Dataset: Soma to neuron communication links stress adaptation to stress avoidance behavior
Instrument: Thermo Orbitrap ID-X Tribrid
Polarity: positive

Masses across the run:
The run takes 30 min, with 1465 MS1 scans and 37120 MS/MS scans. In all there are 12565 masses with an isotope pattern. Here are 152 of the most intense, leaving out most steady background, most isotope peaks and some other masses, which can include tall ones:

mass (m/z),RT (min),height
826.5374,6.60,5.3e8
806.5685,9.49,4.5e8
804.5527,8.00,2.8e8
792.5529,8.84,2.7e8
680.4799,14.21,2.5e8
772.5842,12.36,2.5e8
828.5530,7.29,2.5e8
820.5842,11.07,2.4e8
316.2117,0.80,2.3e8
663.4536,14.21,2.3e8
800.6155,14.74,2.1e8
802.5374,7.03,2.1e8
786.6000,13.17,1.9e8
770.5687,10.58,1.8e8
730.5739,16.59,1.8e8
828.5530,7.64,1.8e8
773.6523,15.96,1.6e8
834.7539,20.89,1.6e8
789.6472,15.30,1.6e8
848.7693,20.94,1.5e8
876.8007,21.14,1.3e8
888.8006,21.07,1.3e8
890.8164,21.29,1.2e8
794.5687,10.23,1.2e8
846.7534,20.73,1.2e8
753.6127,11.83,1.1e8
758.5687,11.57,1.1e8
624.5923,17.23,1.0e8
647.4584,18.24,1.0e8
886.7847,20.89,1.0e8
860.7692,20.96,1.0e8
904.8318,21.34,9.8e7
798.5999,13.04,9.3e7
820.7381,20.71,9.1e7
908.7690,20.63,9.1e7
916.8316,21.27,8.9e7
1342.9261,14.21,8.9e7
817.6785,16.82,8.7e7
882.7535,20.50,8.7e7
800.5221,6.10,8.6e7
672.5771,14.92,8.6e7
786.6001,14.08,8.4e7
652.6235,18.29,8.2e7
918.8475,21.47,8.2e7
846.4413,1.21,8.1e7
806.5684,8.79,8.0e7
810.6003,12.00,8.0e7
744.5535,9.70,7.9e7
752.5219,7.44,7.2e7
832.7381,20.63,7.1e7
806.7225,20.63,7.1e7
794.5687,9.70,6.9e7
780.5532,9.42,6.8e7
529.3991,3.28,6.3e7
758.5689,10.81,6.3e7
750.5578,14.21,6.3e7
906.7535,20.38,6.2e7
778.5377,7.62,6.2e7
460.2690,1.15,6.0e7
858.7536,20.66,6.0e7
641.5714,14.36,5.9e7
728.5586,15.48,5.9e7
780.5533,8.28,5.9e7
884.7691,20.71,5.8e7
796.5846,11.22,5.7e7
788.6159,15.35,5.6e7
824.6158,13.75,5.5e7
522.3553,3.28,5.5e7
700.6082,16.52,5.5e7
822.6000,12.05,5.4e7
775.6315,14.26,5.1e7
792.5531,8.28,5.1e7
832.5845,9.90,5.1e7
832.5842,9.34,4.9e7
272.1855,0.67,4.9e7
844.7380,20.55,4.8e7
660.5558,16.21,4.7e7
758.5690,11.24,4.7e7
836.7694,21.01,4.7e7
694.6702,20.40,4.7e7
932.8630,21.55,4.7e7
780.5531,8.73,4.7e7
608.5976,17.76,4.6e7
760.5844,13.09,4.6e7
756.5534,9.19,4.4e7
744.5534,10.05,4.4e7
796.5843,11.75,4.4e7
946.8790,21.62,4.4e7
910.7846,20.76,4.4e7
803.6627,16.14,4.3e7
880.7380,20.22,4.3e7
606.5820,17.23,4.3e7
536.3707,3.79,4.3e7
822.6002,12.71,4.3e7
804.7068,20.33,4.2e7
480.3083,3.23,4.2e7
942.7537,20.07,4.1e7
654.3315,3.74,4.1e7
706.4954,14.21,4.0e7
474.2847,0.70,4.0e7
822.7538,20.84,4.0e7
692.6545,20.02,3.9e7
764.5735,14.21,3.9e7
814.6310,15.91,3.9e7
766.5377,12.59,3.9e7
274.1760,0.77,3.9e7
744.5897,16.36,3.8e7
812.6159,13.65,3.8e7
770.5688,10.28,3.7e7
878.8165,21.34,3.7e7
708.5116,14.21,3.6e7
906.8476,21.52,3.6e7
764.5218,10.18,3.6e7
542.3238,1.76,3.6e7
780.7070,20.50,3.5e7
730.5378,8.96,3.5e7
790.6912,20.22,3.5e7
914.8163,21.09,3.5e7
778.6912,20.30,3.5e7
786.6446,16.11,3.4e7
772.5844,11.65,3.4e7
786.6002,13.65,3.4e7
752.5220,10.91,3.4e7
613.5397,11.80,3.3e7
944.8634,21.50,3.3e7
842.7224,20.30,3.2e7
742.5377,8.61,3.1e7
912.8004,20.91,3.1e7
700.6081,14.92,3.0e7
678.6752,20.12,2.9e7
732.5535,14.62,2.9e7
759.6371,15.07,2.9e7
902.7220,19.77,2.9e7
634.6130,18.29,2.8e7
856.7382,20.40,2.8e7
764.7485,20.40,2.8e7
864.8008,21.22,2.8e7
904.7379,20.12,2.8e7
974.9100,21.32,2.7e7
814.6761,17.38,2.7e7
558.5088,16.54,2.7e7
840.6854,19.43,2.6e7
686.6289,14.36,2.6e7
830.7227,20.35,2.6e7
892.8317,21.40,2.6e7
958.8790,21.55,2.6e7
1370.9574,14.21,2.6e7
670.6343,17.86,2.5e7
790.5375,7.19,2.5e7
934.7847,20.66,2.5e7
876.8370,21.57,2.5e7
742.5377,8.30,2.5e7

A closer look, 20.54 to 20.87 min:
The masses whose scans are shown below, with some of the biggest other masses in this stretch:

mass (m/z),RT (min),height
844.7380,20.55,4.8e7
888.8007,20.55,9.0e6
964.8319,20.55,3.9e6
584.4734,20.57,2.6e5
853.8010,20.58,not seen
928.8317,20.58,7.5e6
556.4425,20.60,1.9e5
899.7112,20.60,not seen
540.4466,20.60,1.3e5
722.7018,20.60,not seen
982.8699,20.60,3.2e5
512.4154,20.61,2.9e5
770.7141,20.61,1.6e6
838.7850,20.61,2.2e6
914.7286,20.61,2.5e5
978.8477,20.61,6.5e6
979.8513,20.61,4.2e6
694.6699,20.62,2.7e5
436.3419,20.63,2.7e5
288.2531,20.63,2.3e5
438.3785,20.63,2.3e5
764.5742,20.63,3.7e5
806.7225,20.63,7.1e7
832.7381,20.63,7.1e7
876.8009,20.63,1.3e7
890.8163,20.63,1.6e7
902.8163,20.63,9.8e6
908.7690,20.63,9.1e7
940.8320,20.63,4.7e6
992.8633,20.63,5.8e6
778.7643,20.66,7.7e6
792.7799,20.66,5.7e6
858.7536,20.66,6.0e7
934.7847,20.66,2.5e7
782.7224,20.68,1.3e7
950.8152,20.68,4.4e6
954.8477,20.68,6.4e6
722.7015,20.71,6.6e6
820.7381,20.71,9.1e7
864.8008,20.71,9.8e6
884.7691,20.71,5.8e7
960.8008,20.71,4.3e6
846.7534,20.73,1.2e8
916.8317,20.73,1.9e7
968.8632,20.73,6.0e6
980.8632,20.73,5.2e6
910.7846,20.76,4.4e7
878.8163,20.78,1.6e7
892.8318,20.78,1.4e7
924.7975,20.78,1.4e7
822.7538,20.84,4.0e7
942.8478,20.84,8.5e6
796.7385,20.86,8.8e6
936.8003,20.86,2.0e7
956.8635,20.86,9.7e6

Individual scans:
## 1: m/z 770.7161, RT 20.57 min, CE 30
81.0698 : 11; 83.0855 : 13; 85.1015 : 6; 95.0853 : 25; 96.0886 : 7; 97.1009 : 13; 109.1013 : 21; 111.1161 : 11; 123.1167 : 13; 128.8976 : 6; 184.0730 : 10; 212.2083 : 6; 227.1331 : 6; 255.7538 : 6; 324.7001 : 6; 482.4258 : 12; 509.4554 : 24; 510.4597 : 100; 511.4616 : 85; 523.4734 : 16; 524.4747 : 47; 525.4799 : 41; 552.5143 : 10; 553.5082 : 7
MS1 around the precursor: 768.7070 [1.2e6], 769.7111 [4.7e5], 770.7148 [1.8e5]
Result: By mass alone: 123.1167 C9H15+, 109.1013 C8H13+, 97.1009 C7H13+, 95.0853 C7H11+, 83.0855 C6H11+, 81.0698 C6H9+. No formula scored well. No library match.

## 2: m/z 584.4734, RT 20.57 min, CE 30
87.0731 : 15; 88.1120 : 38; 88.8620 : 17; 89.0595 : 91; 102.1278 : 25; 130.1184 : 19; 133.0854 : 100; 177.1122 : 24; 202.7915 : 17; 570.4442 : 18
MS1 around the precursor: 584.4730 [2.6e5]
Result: Ion formula C30H66NO9+; adduct and structure open.
Peaks:
  89.0595 = C4H9O2+
  133.0854 = C6H13O3+
  177.1122 = C8H17O4+

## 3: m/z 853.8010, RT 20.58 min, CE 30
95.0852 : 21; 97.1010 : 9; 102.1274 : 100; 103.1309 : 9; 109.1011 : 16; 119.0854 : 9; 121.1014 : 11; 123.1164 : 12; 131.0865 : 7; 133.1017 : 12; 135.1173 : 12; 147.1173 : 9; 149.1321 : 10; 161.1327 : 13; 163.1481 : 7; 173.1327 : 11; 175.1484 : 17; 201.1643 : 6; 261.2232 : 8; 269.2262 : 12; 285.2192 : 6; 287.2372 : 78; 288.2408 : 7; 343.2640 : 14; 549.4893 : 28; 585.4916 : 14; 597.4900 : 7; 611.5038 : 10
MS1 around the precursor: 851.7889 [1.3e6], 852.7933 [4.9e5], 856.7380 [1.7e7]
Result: By mass alone: 163.1481 C12H19+, 149.1321 C11H17+, 123.1164 C9H15+, 121.1014 C9H13+, 119.0854 C9H11+, 109.1011 C8H13+, 102.1274 C6H16N+, 97.1010 C7H13+, 95.0852 C7H11+. No formula scored well. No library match.

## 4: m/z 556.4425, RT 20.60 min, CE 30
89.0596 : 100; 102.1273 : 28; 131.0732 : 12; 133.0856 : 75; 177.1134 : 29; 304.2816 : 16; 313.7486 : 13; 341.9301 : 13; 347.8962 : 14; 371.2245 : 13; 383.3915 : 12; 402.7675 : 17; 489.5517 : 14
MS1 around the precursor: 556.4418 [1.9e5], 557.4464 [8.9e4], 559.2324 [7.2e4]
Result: Best ion formula, uncertain: C28H62NO9+. This scan alone may not settle the call.
Peaks:
  89.0596 = C4H9O2+
  133.0856 = C6H13O3+
  177.1134 = C11H15NO+•

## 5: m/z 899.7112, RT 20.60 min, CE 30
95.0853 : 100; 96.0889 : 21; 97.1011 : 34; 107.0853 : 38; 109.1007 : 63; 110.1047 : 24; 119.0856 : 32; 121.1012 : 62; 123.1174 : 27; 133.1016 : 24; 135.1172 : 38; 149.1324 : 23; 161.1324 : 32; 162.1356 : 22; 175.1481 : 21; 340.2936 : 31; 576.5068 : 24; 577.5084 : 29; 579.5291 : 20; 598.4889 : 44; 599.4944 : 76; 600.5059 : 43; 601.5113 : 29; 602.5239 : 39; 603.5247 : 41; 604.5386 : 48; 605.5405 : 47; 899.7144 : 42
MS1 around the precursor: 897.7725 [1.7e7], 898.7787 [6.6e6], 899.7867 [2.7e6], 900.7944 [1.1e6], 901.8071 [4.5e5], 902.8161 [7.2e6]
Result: Best ion formula, uncertain: C57H96NaO6+.
Peaks:
  95.0853 = C7H11+
  97.1011 = C7H13+
  107.0853 = C8H11+
  109.1007 = C8H13+
  119.0856 = C9H11+
  121.1012 = C9H13+
  123.1174 = C9H15+
  133.1016 = C10H13+
  135.1172 = C10H15+
  149.1324 = C11H17+
  161.1324 = C12H17+
  175.1481 = C13H19+
  899.7144 = C57H96NaO6+ precursor

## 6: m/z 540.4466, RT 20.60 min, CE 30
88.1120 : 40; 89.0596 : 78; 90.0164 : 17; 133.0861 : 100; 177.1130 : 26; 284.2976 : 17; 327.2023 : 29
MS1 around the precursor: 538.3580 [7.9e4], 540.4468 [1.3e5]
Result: Ion formula C28H62NO8+; adduct and structure open.

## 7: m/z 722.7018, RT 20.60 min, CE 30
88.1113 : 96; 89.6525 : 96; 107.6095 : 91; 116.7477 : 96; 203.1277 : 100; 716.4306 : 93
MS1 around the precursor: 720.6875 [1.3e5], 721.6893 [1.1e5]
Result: Best ion formula, uncertain: C46H92NO4+. Some main peaks are unassigned, so the spectrum may be mixed.

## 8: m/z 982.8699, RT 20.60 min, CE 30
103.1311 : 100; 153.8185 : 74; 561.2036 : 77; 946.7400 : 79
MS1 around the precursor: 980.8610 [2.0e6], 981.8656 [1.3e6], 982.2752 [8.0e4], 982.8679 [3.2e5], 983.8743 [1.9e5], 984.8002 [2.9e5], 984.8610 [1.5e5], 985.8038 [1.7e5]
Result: Best ion formula, uncertain: C63H114NO6+. The selected precursor is its M+2 isotope peak.

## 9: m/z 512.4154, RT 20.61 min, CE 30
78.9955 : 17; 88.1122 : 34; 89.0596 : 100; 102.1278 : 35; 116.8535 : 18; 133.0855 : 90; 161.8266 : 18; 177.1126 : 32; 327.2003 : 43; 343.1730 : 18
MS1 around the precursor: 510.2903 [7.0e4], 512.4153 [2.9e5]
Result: Ion formula C26H58NO8+; adduct and structure open.
Peaks:
  89.0596 = C4H9O2+
  133.0855 = C6H13O3+
  177.1126 = C8H17O4+
  327.2003 = C14H31O8+

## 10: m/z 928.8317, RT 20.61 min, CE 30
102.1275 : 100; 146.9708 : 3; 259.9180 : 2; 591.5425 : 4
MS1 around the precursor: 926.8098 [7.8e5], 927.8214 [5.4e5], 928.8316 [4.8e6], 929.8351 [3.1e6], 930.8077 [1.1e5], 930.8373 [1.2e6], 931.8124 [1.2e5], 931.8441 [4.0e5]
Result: Best ion formula, uncertain: C59H110NO6+.

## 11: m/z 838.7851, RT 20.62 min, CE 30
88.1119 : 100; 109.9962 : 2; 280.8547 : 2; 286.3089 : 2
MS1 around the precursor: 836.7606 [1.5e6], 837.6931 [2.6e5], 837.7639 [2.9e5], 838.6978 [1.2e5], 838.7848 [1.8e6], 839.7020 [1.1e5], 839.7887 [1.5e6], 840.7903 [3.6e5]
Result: Ion formula C52H104NO6+; adduct and structure open.

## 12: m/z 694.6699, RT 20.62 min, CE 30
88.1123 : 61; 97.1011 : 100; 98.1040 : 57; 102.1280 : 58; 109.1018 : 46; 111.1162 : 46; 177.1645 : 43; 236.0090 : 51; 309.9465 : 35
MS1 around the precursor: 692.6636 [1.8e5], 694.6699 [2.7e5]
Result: Best ion formula, uncertain: C44H88NO4+. This scan alone may not settle the call.
Peaks:
  97.1011 = C7H13+
  109.1018 = C8H13+
  111.1162 = C8H15+

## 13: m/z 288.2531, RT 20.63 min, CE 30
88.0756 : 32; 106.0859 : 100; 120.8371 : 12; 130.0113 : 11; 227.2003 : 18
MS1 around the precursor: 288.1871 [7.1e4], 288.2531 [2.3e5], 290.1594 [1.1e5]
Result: [M+H]+ of C16H33NO3: Lauryl diethanolamide, CCCCCCCCCCCC(=O)N(CCO)CCO, or an isomer much like it. Class: Fatty Acyls.
Ranked candidates for C16H33NO3 [M+H]+:
  Lauryl diethanolamide, CCCCCCCCCCCC(=O)N(CCO)CCO (16%)
  other (84%)
Peaks:
  88.0756 = C4H10NO+
  106.0859 = C4H12NO2+
  227.2003 = C14H27O2+ loss of C2H7NO

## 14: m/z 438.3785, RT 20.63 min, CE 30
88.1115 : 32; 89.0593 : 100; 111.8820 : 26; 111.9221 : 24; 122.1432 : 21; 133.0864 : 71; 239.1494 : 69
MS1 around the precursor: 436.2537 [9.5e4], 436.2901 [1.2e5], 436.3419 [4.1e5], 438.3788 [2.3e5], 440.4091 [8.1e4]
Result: Ion formula C23H52NO6+; adduct and structure open. Class: Organooxygen compounds.

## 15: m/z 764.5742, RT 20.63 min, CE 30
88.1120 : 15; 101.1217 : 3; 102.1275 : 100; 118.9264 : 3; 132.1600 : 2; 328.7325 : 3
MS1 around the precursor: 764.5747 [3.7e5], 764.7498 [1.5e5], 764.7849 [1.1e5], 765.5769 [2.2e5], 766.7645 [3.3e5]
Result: By mass alone: 102.1275 C6H16N+, 88.1120 C5H14N+. No formula scored well. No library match.

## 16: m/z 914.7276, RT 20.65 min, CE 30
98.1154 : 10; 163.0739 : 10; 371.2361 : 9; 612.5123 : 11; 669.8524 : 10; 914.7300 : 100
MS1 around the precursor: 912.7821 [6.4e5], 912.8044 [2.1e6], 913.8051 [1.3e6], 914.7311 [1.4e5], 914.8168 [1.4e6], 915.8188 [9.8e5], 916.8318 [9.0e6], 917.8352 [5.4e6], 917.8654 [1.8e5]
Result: Best ion formula, uncertain: C58H98NaO6+. The selected precursor is its M+1 isotope peak. The spectrum may be mixed.

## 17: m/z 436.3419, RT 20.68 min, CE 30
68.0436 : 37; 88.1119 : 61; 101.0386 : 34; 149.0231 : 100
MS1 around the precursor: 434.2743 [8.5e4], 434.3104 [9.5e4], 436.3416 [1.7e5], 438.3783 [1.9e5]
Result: Ion formula C26H46NO4+; adduct and structure open.
Peaks:
  101.0386 = C8H5+
  149.0231 = C8H5O3+

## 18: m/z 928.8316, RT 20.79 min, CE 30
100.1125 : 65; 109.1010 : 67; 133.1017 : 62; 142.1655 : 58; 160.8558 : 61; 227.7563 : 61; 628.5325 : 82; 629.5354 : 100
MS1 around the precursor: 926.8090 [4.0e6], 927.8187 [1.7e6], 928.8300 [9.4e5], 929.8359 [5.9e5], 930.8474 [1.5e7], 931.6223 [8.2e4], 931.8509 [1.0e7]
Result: Best ion formula, uncertain: C59H110NO6+. Class: Glycerolipids.
Peaks:
  109.1010 = C8H13+
  133.1017 = C10H13+
  629.5354 = C40H71NO4+•

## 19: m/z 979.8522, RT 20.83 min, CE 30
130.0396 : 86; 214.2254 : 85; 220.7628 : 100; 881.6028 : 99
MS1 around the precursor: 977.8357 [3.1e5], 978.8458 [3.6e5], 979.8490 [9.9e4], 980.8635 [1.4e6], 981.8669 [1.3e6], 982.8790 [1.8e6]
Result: Best ion formula, uncertain: C63H112NO6+. The selected precursor is its M+1 isotope peak.

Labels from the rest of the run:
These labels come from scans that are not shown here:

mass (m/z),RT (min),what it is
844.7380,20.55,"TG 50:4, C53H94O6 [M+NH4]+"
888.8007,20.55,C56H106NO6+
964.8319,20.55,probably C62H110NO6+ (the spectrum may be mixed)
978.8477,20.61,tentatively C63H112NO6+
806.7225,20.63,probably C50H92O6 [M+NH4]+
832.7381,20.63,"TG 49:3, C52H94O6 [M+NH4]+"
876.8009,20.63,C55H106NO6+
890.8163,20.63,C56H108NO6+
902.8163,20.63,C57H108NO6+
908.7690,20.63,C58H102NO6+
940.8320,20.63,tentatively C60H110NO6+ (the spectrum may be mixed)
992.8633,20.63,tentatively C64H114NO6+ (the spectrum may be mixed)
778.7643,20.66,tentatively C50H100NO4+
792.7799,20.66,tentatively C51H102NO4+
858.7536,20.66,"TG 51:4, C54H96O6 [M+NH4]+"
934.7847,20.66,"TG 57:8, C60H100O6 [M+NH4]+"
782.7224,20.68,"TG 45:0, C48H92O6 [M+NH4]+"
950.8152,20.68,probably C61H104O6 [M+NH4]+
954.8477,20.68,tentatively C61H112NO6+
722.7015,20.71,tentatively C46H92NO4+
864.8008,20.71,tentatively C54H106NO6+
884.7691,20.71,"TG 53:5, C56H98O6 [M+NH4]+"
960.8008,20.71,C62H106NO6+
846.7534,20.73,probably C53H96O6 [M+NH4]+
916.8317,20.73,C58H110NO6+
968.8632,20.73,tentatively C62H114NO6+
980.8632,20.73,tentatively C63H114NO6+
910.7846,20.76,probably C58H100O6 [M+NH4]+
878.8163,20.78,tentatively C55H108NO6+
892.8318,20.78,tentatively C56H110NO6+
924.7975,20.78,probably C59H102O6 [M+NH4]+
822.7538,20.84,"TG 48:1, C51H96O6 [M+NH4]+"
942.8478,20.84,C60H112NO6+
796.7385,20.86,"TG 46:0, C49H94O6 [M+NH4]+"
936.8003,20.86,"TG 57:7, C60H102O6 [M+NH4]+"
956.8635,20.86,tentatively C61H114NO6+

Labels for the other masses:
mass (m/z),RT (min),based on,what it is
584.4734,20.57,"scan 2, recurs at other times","C30H66NO9+ (perhaps background, or a peak's tail)"
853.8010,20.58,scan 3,unknown
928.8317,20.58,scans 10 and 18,tentatively C59H110NO6+
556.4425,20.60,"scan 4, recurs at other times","tentatively C28H62NO9+ (perhaps background, or a peak's tail)"
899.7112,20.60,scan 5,"tentatively C57H96NaO6+ (not in the survey scan, so doubtful)"
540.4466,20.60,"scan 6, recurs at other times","C28H62NO8+ (perhaps background, or a peak's tail)"
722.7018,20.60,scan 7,"tentatively C46H92NO4+ (the spectrum may be mixed) (not in the survey scan, so doubtful)"
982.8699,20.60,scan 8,perhaps an isotope peak of C63H114NO6+
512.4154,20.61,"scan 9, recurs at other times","C26H58NO8+ (perhaps background, or a peak's tail)"
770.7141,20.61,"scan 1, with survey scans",probably an isotope peak of 768.7069
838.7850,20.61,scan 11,C52H104NO6+
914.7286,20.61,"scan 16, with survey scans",probably an isotope peak of 913.7244
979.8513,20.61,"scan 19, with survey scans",probably an isotope peak of 978.8477
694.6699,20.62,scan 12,tentatively C44H88NO4+
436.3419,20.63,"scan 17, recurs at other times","C26H46NO4+ (perhaps background, or a peak's tail)"
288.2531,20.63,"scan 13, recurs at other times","Lauryl diethanolamide or an isomer, C16H33NO3 [M+H]+, usually a lab contaminant (perhaps background, or a peak's tail)"
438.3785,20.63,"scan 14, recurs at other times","C23H52NO6+ (perhaps background, or a peak's tail)"
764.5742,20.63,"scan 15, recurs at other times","unknown (perhaps background, or a peak's tail)"
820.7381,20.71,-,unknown